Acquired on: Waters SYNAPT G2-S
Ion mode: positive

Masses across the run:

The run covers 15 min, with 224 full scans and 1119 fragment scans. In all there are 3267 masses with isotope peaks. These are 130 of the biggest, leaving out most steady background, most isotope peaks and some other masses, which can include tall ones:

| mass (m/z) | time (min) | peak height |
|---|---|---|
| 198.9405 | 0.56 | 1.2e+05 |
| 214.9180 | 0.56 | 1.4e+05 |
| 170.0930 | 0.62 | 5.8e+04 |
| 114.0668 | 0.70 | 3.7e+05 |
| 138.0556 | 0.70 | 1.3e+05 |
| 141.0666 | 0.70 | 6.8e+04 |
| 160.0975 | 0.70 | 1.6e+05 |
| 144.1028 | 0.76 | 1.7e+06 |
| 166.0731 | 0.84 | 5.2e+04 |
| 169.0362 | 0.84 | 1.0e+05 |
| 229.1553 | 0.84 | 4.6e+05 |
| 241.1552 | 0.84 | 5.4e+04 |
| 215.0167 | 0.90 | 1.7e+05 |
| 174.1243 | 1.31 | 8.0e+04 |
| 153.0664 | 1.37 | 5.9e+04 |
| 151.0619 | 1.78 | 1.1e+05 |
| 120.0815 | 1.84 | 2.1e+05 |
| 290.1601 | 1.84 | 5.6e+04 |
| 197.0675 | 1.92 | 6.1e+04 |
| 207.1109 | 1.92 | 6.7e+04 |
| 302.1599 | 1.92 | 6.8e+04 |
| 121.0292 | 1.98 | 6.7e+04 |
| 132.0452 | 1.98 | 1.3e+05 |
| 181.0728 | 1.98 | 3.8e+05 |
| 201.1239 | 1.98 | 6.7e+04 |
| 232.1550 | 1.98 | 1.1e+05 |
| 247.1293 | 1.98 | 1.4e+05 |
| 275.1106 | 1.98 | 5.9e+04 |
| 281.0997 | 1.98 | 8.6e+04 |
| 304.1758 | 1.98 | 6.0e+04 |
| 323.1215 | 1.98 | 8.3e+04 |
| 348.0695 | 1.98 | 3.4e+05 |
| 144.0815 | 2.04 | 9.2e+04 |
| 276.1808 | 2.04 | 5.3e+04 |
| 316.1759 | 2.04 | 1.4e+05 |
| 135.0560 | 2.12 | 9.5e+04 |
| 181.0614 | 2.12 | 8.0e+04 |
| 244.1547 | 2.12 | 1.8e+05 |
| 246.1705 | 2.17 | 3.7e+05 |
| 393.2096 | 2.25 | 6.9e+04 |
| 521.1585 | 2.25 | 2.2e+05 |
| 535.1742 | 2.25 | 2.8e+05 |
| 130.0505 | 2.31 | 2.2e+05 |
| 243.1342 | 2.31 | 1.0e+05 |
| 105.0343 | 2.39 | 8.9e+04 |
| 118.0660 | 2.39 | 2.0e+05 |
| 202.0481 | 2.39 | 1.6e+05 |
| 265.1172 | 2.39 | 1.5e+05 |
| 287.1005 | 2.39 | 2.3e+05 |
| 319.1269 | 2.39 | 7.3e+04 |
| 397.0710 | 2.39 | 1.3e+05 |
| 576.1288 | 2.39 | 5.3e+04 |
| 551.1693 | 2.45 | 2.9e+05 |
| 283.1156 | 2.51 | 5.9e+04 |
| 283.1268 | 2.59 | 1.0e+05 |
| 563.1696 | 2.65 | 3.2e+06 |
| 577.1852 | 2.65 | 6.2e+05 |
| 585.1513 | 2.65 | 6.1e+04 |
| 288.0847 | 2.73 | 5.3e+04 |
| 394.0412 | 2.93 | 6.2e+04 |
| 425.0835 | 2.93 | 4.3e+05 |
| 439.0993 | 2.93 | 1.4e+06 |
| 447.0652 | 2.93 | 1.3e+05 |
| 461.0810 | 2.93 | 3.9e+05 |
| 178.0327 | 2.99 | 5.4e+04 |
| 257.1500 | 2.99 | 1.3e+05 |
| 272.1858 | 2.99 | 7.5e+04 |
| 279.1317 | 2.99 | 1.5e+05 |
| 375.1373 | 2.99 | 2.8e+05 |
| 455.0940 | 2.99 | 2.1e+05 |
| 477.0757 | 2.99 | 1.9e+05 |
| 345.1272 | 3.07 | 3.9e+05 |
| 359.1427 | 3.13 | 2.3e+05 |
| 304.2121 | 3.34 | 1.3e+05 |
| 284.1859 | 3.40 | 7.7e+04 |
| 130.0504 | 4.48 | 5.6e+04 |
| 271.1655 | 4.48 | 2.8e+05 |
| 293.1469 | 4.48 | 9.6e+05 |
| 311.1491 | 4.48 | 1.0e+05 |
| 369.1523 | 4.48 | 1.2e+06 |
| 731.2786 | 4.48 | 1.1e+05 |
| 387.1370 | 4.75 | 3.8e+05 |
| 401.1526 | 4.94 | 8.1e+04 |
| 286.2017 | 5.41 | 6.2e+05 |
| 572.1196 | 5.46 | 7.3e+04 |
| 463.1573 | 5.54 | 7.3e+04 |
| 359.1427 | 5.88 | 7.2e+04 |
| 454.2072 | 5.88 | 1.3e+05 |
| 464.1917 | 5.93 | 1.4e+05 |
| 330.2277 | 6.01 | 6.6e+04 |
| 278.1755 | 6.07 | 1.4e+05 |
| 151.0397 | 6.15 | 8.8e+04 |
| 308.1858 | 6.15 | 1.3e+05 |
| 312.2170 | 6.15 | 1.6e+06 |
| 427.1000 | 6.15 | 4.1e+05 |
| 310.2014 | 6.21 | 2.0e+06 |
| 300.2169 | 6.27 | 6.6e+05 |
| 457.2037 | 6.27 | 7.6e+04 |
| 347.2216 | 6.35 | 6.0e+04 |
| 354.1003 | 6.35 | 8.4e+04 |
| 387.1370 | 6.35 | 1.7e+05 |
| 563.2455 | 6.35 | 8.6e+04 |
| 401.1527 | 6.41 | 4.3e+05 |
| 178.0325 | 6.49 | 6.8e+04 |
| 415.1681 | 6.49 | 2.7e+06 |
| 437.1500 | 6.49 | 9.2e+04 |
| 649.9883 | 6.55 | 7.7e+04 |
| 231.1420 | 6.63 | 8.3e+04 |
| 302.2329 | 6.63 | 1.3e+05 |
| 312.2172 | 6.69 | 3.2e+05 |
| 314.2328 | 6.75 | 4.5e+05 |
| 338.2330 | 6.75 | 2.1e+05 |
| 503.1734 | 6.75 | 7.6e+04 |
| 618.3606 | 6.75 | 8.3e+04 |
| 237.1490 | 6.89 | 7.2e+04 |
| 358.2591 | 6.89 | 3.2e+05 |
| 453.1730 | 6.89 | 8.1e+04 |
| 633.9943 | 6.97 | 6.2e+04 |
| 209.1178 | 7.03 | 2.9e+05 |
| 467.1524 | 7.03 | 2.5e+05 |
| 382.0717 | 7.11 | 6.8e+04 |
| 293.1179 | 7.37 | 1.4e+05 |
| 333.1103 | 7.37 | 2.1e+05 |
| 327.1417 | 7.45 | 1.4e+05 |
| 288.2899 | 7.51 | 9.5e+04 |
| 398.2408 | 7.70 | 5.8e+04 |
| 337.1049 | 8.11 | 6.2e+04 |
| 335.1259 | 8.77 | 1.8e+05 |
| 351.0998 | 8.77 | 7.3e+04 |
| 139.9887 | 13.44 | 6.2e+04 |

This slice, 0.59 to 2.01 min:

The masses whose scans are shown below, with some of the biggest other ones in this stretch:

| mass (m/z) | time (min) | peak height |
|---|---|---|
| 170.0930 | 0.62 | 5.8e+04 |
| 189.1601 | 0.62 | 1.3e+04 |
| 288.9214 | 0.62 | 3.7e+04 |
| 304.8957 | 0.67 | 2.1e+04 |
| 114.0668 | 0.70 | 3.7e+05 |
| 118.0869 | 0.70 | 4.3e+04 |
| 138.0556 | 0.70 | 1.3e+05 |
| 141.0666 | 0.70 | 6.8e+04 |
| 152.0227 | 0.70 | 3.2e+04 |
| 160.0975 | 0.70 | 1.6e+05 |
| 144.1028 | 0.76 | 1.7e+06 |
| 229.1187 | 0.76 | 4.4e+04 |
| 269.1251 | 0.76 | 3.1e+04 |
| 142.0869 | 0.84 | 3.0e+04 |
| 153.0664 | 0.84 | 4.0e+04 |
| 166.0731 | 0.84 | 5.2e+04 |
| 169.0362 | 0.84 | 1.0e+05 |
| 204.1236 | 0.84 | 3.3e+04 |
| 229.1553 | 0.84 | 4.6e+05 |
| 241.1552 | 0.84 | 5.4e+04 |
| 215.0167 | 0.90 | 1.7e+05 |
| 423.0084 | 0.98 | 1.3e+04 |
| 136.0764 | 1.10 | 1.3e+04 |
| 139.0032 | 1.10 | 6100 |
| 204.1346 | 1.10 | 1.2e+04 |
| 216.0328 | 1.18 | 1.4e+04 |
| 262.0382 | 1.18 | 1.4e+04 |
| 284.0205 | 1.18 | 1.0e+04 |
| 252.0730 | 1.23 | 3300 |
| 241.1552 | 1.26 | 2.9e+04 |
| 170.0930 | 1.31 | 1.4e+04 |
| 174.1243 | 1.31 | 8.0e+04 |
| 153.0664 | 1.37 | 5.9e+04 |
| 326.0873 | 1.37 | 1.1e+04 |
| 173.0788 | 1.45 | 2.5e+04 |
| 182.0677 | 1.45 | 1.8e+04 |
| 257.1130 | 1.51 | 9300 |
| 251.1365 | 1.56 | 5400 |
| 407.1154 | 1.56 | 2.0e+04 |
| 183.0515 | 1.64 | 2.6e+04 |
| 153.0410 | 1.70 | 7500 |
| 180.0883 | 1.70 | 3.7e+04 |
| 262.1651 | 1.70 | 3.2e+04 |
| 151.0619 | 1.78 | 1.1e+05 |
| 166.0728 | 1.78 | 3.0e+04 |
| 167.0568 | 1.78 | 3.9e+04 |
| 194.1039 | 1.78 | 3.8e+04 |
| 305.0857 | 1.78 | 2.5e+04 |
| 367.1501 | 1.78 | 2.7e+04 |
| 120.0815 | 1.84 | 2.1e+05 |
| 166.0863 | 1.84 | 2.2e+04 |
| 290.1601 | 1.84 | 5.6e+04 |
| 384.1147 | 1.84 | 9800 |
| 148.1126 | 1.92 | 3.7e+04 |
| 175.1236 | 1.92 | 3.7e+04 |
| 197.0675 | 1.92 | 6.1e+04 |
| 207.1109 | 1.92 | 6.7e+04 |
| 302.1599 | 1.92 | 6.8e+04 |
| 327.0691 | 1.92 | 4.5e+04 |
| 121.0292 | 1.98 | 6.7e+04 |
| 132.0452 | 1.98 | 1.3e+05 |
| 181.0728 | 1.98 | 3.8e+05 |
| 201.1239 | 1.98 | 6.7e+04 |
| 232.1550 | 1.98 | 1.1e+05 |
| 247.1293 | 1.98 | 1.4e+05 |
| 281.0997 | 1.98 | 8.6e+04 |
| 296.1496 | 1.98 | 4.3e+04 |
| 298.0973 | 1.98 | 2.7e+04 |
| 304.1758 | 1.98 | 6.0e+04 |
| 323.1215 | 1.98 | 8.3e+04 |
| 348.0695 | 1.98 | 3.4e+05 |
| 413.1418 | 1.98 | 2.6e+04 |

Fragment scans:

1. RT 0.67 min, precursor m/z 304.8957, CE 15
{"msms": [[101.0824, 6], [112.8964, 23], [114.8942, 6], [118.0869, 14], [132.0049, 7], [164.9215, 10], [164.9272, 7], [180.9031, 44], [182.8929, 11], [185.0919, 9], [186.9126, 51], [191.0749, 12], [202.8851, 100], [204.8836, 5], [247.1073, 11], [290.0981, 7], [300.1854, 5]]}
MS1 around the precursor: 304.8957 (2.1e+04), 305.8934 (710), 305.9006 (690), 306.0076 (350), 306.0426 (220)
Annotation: Reads as inorganic or metal-containing ion. A better scan would help confirm this.

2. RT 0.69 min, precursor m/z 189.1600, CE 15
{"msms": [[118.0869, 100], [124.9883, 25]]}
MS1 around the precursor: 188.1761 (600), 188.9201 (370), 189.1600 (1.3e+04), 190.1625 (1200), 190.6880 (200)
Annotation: Ion formula probably C9H21N2O2+. A better scan would help confirm this.
Fragment ions:
- 118.0869 C5H12NO2+ loss of C4H9N

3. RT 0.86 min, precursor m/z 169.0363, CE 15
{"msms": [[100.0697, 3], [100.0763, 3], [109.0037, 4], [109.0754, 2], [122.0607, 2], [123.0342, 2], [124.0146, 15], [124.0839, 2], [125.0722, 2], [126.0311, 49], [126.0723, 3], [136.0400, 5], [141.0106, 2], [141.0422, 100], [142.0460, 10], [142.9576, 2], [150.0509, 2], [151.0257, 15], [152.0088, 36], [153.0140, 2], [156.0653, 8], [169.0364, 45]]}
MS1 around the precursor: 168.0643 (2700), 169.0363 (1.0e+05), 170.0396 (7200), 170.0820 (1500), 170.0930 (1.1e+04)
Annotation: C5H4N4O3, [M+H]+: Uric acid or an isomer (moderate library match). O=c1[nH]c(=O)c2[nH]c(=O)[nH]c2[nH]1. Class: Organoheterocyclic compounds / Imidazopyrimidines.
Fragment ions:
- 124.0146 C4H2N3O2+ loss of CH3NO
- 126.0311 C4H4N3O2+ loss of HNCO
- 141.0422 C4H5N4O2+ loss of CO
- 151.0257 C5H3N4O2+ loss of H2O
- 169.0364 C5H5N4O3+ (precursor)

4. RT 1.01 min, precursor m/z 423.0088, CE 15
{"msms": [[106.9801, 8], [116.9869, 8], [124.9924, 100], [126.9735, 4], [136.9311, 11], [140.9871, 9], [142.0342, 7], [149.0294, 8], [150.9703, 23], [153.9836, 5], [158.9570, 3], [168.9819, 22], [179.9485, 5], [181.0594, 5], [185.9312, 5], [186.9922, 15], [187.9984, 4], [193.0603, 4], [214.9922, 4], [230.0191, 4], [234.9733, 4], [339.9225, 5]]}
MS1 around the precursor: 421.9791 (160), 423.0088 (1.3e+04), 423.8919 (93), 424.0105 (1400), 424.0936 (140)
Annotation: Tentative formulas, best first: C11H11N4O12S+ 0.13.

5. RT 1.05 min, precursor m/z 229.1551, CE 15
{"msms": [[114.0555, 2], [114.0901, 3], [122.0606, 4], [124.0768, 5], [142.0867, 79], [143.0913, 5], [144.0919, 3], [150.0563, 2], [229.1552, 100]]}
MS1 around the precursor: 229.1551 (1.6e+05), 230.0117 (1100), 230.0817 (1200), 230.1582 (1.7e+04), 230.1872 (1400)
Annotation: Tentatively Tmap, CC(C(=O)N1CCCC1C(=O)[O-])[N+](C)(C)C (C11H21N2O3, [M]+).
Fragment ions:
- 122.0606 C7H8NO+
- 124.0768 C7H10NO+ loss of C4H11NO2
- 142.0867 C7H12NO2+ loss of C4H9NO
- 229.1552 C11H21N2O3+ (precursor)
Possible structures (probability):
- Tmap, CC(C(=O)N1CCCC1C(=O)[O-])[N+](C)(C)C as [M]+: 66%
- C[N+](C)(C)CCC(=O)N1CCCC1C(=O)O as [M]+ (in silico): 3%
- other: 31%

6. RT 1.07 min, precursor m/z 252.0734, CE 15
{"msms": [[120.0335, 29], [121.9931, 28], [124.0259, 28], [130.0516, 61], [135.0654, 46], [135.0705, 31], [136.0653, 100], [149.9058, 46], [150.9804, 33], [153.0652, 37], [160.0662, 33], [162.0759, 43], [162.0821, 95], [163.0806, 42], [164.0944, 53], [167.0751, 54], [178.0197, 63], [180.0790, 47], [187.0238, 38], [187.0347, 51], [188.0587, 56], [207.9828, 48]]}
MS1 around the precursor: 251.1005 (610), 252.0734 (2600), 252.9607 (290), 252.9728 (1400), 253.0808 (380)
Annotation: Ion formula probably C9H10N5O4+. A better scan would help confirm this. Some main peaks are unassigned, so the spectrum may be mixed.

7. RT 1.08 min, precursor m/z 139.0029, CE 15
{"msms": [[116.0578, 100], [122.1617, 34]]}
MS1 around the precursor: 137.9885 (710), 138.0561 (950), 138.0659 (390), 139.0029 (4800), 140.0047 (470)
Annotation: Ion formula probably C6H3O4+. Another ion of the same compound would help confirm this.

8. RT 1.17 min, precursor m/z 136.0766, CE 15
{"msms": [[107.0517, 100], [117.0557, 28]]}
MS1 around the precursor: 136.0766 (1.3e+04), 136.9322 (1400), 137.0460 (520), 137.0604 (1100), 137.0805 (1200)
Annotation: Ion formula C8H10NO+; adduct and structure open. A better scan would help confirm this. Some main peaks are unassigned, so the spectrum may be mixed.

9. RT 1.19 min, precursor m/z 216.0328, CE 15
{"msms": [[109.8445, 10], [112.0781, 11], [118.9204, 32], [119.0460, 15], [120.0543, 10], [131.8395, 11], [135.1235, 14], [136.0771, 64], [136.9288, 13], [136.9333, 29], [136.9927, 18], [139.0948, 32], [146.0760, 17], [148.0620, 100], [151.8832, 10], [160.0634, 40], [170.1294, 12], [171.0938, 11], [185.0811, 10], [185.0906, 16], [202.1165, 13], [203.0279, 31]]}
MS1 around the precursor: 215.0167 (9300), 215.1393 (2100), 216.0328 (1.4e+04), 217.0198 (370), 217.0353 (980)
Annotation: Ion formula probably C8H10NO4S+. May be an in-source fragment. Some main peaks are unassigned, so the spectrum may be mixed.

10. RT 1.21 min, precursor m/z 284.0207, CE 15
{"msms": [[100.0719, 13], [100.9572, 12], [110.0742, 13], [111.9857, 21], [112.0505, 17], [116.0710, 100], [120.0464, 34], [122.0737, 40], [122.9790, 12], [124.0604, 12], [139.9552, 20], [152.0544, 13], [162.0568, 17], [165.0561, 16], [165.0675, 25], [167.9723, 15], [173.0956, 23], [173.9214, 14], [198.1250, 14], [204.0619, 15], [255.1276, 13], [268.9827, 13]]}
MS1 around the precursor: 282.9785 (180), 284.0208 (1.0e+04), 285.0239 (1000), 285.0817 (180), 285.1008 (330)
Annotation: No confident match or formula.

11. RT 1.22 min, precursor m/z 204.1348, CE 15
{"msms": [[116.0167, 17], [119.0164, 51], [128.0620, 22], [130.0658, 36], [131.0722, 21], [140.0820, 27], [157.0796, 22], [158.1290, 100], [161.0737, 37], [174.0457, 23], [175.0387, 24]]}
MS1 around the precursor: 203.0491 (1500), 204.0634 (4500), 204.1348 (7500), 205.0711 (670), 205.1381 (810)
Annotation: Losses from the precursor: CH2O2 to 158.1290.

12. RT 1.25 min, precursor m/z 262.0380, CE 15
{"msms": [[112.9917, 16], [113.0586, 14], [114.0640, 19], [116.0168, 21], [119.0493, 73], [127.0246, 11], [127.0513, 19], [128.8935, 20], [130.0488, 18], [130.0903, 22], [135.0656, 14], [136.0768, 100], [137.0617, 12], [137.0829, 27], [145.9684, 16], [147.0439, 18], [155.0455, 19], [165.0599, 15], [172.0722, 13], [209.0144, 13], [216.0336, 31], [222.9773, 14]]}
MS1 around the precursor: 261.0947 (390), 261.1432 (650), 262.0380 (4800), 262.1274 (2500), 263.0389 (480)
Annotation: Ion formula C9H12NO6S+; adduct and structure open.
Fragment ions:
- 112.9917 CH5O4S+ loss of C8H7NO2
- 113.0586 C6H9O2+ loss of C3H3NO4S
- 116.0168 C4H6NOS+ loss of C5H6O5
- 119.0493 C8H7O+ loss of CH5NO5S
- 130.0488 C5H8NO3+ loss of C4H4O3S
- 136.0768 C8H10NO+ loss of CH2O5S
- 216.0336 C8H10NO4S+ loss of CH2O2
Possible structures for C9H11NO6S [M+H]+ (probability):
- tyrosine O-sulfate, NC(Cc1ccc(OS(=O)(=O)O)cc1)C(=O)O: 38%
- 2-amino-3-(2-sulfooxyphenyl)propanoic acid, NC(Cc1ccccc1OS(=O)(=O)O)C(=O)O: 8%
- N-sulfotyrosine, O=C(O)C(Cc1ccc(O)cc1)NS(=O)(=O)O: 7%
- other: 47%

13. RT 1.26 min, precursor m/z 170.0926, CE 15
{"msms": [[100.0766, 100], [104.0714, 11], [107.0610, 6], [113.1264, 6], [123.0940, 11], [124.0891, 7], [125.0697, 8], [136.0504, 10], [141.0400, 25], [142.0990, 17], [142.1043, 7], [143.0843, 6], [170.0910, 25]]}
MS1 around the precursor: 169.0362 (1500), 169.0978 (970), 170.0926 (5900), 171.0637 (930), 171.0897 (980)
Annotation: Likely formula C7H11N3O2 ([M+H]+, ion C7H12N3O2+).
Fragment ions:
- 100.0766 C5H10NO+ loss of C2H2N2O
- 104.0714 C4H10NO2+ loss of C3H2N2
- 107.0610 C6H7N2+ loss of CH5NO2
- 125.0697 C6H9N2O+ loss of CH3NO
- 136.0504 C6H6N3O+
- 142.0990 C6H12N3O+ loss of CO
- 170.0910 C7H12N3O2+ (precursor)
Possible structures for C7H11N3O2 [M+H]+ (probability):
- COC1CC2C(=O)N=C(N)N2C1: 46%
- other: 54%

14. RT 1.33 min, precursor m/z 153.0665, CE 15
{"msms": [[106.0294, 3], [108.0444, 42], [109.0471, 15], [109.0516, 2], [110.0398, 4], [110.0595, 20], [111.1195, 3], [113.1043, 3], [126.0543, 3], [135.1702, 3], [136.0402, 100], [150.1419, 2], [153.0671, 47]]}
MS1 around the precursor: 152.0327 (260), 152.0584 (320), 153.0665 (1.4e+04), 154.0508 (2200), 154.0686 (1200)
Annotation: Likely N1-Methyl-2-pyridone-5-carboxamide, Cn1cc(C(N)=O)ccc1=O (C7H8N2O2, [M+H]+). Class: Pyridines and derivatives.
Fragment ions:
- 108.0444 C6H6NO+ loss of CH3NO
- 110.0595 C6H8NO+ loss of HNCO
- 136.0402 C7H6NO2+ loss of NH3
- 153.0671 C7H9N2O2+ (precursor)
Possible structures for C7H8N2O2 [M+H]+ (probability):
- N1-Methyl-2-pyridone-5-carboxamide, Cn1cc(C(N)=O)ccc1=O: 83%
- other: 17%

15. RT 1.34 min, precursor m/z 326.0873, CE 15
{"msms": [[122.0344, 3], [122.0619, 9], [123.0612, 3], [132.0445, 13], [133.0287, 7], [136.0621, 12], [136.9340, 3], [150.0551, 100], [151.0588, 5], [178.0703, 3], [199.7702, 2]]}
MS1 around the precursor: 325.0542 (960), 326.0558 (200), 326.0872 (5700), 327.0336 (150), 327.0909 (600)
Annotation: Likely formula C14H15NO8 ([M+H]+, ion C14H16NO8+). Class: Organooxygen compounds.
Fragment ions:
- 132.0445 C8H6NO+ loss of C6H10O7
- 133.0287 C8H5O2+ loss of C6H11NO6
- 150.0551 C8H8NO2+ loss of C6H8O6

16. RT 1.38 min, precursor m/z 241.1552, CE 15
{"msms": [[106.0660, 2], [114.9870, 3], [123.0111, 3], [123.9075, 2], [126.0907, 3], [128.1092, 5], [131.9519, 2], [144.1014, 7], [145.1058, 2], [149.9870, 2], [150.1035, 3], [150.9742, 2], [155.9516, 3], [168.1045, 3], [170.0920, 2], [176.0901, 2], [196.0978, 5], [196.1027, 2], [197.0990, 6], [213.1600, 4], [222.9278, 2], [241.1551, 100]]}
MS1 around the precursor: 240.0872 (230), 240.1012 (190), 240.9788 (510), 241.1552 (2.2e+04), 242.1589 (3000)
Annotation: Ion formula probably C12H21N2O3+. A better scan would help confirm this.

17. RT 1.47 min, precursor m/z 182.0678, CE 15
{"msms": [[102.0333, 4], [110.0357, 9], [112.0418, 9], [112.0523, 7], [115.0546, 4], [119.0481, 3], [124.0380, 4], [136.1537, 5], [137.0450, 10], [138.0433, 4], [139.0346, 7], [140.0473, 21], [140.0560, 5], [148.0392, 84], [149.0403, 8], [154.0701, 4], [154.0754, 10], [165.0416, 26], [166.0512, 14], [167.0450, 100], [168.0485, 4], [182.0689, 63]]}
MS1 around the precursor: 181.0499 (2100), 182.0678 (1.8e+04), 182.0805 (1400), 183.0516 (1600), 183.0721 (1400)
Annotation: Likely formula C6H7N5O2 ([M+H]+, ion C6H8N5O2+).
Fragment ions:
- 110.0357 C4H4N3O+ loss of C2H4N2O
- 137.0450 C5H5N4O+ loss of CH3NO
- 165.0416 C6H5N4O2+ loss of NH3
- 182.0689 C6H8N5O2+ (precursor)

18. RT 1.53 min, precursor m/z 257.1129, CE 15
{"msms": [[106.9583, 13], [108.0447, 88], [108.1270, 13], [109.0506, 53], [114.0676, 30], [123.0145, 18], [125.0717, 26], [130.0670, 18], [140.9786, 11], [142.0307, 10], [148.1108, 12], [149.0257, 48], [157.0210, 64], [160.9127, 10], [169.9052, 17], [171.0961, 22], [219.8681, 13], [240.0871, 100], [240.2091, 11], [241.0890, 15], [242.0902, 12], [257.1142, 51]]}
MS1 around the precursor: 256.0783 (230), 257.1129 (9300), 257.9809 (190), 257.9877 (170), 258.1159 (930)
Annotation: Ion formula probably C11H17N2O5+.

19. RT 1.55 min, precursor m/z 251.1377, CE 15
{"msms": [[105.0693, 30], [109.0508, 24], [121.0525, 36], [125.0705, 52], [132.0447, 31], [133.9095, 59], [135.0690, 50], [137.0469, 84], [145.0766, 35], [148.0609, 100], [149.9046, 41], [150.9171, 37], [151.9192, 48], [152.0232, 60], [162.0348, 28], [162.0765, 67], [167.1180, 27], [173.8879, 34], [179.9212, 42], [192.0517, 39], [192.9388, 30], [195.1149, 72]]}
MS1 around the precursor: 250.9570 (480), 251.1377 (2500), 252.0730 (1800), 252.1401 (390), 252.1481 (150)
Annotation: Ion formula C11H20N2NaO3+; adduct and structure open. Another ion of the same compound would help confirm this. Some main peaks are unassigned, so the spectrum may be mixed.

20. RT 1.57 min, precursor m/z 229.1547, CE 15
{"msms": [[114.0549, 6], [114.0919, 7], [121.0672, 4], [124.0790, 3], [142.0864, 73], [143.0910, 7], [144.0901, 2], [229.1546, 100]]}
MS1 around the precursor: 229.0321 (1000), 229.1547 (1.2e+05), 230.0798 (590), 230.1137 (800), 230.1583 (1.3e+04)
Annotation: Tentatively Tmap, CC(C(=O)N1CCCC1C(=O)[O-])[N+](C)(C)C (C11H21N2O3, [M]+).
Fragment ions:
- 114.0549 C5H8NO2+ loss of C6H13NO
- 114.0919 C6H12NO+ loss of C5H9NO2
- 142.0864 C7H12NO2+ loss of C4H9NO
- 229.1546 C11H21N2O3+ (precursor)
Possible structures (probability):
- Tmap, CC(C(=O)N1CCCC1C(=O)[O-])[N+](C)(C)C as [M]+: 66%
- C[N+](C)(C)CCC(=O)N1CCCC1C(=O)O as [M]+ (in silico): 3%
- other: 31%

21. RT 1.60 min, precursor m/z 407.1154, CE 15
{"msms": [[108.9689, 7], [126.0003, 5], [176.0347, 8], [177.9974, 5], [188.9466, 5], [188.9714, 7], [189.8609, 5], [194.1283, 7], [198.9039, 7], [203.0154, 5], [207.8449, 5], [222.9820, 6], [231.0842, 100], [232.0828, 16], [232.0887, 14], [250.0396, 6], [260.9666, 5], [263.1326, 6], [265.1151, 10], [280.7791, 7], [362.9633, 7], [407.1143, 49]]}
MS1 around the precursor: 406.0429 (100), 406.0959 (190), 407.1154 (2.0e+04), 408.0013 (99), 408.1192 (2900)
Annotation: Ion formula probably C14H24NaO12+. A better scan would help confirm this.
Fragment ions:
- 203.0154 C5H8NaO7+
- 231.0842 C8H16NaO6+ loss of C6H8O6
- 407.1143 C14H24NaO12+ (precursor)

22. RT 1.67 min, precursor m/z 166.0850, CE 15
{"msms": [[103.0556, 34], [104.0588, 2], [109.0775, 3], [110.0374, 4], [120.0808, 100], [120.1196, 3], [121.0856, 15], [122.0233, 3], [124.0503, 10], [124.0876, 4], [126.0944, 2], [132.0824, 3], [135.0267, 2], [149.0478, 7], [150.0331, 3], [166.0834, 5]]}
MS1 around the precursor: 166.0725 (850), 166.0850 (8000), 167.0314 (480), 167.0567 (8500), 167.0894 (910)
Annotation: Best structure, with high confidence: Phenylalanine, NC(Cc1ccccc1)C(=O)O (C9H11NO2, [M+H]+). Class: Carboxylic acids and derivatives.
Fragment ions:
- 103.0556 C8H7+ loss of CH5NO2
- 120.0808 C8H10N+ phenylalanine immonium
Possible structures for C9H11NO2 [M+H]+ (probability):
- Phenylalanine, NC(Cc1ccccc1)C(=O)O: 90%
- other: 10%

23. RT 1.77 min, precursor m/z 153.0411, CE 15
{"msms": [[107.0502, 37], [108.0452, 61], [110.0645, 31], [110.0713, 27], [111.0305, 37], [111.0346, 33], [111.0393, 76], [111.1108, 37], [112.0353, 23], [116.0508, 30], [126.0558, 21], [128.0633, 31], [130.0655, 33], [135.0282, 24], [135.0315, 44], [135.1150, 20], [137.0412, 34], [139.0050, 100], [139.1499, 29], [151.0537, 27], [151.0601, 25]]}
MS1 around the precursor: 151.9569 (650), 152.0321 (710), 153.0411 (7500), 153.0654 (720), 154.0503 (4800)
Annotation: Ion formula C5H5N4O2+; adduct and structure open. A better scan would help confirm this. Some main peaks are unassigned, so the spectrum may be mixed.

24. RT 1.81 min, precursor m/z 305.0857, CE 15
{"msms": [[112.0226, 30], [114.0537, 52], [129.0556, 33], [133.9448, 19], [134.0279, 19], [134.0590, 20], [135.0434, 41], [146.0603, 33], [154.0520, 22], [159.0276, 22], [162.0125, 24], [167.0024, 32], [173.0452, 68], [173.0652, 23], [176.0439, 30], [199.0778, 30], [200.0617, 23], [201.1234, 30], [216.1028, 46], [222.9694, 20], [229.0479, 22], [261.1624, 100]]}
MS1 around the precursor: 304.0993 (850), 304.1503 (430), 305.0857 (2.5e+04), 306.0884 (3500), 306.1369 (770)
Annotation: Losses from the precursor: C5H7NO3 to 176.0439, C5H8O4 to 173.0452, C6H10O4 to 159.0276, C6H8O6 to 129.0556.

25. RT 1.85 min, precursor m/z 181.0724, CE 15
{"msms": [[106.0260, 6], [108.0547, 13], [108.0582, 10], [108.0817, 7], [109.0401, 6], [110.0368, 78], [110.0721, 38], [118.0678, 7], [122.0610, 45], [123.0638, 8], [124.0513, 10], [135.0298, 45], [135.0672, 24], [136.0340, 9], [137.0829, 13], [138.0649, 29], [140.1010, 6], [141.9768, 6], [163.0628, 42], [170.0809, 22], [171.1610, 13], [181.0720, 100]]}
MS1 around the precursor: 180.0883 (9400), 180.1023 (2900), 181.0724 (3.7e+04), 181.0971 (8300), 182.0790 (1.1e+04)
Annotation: Likely formula C7H8N4O2 ([M+H]+, ion C7H9N4O2+).
Fragment ions:
- 108.0547 C5H6N3+ loss of C2H3NO2
- 109.0401 C5H5N2O+ loss of C2H4N2O
- 110.0721 C5H8N3+ loss of C2HNO2
- 124.0513 C5H6N3O+ loss of C2H3NO
- 135.0298 C5H3N4O+ loss of C2H6O
- 135.0672 C6H7N4+ loss of CH2O2
- 137.0829 C6H9N4+ loss of CO2
- 138.0649 C6H8N3O+ loss of HNCO
- 163.0628 C7H7N4O+ loss of H2O
- 181.0720 C7H9N4O2+ (precursor)
Possible structures for C7H8N4O2 [M+H]+ (probability):
- Theobromine, Cn1cnc2c1c(=O)[nH]c(=O)n2C: 15%
- Theophylline, Cn1c(=O)c2[nH]cnc2n(C)c1=O: 3%
- other: 82%

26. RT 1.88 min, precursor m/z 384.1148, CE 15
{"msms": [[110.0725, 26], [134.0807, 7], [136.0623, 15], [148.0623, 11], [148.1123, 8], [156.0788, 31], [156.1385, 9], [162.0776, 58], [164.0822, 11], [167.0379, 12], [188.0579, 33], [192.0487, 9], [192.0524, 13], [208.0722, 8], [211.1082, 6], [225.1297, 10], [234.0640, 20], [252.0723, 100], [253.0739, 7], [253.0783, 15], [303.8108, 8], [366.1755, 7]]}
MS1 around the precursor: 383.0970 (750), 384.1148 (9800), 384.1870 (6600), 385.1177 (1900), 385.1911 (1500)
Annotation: Tentatively S-N6-succinyladenosine, O=C(O)CC(Nc1ncnc2c1ncn2C1OC(CO)C(O)C1O)C(=O)O (C14H17N5O8, [M+H]+). Class: Purine nucleosides.
Fragment ions:
- 134.0807 C5H12NO3+
- 136.0623 C5H6N5+
- 148.0623 C6H6N5+
- 148.1123 C10H14N+
- 188.0579 C8H6N5O+ loss of C6H12O7
- 192.0524 C7H6N5O2+ loss of C7H12O6
- 208.0722 C9H10N3O3+ loss of C5H8N2O5
- 211.1082 C10H15N2O3+ loss of C4H3N3O5
- 252.0723 C9H10N5O4+ loss of C5H8O4
Possible structures for C14H17N5O8 [M+H]+ (probability):
- S-N6-succinyladenosine, O=C(O)CC(Nc1ncnc2c1ncn2C1OC(CO)C(O)C1O)C(=O)O: 57%
- other: 43%

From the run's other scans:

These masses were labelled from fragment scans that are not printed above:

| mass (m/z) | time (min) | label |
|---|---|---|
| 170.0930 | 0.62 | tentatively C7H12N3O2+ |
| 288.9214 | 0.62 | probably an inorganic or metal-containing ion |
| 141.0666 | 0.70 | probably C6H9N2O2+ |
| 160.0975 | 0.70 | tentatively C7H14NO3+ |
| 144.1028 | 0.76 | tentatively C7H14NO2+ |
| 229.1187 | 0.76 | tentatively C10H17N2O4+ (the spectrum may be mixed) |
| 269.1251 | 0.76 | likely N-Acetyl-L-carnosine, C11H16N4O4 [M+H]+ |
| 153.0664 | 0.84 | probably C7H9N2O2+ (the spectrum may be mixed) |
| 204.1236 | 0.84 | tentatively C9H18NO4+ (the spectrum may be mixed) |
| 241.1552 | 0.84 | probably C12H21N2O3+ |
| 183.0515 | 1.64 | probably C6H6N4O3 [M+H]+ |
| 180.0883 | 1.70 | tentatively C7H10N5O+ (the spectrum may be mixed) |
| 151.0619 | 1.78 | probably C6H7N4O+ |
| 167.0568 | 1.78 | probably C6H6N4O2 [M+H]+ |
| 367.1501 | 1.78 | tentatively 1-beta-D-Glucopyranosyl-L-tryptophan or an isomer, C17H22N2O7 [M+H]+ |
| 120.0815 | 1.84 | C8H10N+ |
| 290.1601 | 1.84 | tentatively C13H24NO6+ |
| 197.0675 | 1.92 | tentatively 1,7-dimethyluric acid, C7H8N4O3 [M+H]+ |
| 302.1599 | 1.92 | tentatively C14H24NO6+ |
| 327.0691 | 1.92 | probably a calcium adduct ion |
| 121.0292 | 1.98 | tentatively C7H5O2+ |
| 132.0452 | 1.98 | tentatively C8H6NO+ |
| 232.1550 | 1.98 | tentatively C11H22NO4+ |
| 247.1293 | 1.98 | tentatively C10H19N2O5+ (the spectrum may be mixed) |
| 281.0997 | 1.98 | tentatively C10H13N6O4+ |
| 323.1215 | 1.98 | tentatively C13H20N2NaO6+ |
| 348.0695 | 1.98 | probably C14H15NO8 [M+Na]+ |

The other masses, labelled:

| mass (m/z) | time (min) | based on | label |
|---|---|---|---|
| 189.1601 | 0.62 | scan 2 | tentatively C9H21N2O2+ |
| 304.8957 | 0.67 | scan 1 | probably an inorganic or metal-containing ion |
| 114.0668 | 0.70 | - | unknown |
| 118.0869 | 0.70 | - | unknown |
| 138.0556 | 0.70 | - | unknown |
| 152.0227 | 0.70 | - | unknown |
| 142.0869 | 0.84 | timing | probably an in-source fragment of the molecule that gives 229.1553 (tentatively Tmap) |
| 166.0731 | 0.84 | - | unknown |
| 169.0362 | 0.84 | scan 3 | tentatively Uric acid or an isomer, C5H4N4O3 [M+H]+ |
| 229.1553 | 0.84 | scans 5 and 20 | tentatively Tmap, C11H21N2O3 [M]+ |
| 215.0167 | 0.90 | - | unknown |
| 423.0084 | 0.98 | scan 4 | unknown |
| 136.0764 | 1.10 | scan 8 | probably C8H10NO+ (the spectrum may be mixed) |
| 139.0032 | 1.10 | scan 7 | tentatively C6H3O4+ |
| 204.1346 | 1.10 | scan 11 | unknown |
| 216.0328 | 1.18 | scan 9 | tentatively C8H10NO4S+ (the spectrum may be mixed) |
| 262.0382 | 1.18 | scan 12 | C9H12NO6S+ |
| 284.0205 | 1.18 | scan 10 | unknown |
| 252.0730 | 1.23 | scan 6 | tentatively C9H10N5O4+ (the spectrum may be mixed) |
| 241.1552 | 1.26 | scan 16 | tentatively C12H21N2O3+ |
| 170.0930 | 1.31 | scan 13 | probably C7H11N3O2 [M+H]+ |
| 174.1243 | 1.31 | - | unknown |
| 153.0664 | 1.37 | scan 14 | likely N1-Methyl-2-pyridone-5-carboxamide, C7H8N2O2 [M+H]+ |
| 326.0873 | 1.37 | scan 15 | probably C14H15NO8 [M+H]+ |
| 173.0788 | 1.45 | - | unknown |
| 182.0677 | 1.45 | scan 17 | probably C6H7N5O2 [M+H]+ |
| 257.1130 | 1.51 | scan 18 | tentatively C11H17N2O5+ |
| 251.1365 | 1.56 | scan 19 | probably C11H20N2NaO3+ (the spectrum may be mixed) |
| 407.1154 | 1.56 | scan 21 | tentatively C14H24NaO12+ |
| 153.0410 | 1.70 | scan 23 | probably C5H5N4O2+ (the spectrum may be mixed) |
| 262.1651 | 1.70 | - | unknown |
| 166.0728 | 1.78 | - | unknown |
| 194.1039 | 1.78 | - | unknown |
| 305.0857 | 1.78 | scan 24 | unknown |
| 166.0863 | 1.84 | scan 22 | Phenylalanine, C9H11NO2 [M+H]+ |
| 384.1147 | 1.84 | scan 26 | tentatively S-N6-succinyladenosine, C14H17N5O8 [M+H]+ |
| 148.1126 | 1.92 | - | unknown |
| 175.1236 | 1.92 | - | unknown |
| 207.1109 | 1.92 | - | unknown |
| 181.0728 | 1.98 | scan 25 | probably C7H8N4O2 [M+H]+ |
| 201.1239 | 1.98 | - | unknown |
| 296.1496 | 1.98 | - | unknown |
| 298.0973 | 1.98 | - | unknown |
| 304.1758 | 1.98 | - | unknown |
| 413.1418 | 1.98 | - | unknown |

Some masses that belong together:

- At 0.84 min, 2 masses probably come from one molecule, tentatively Tmap (C11H21N2O3): 229.1553 [M]+ and 142.0869 fragment.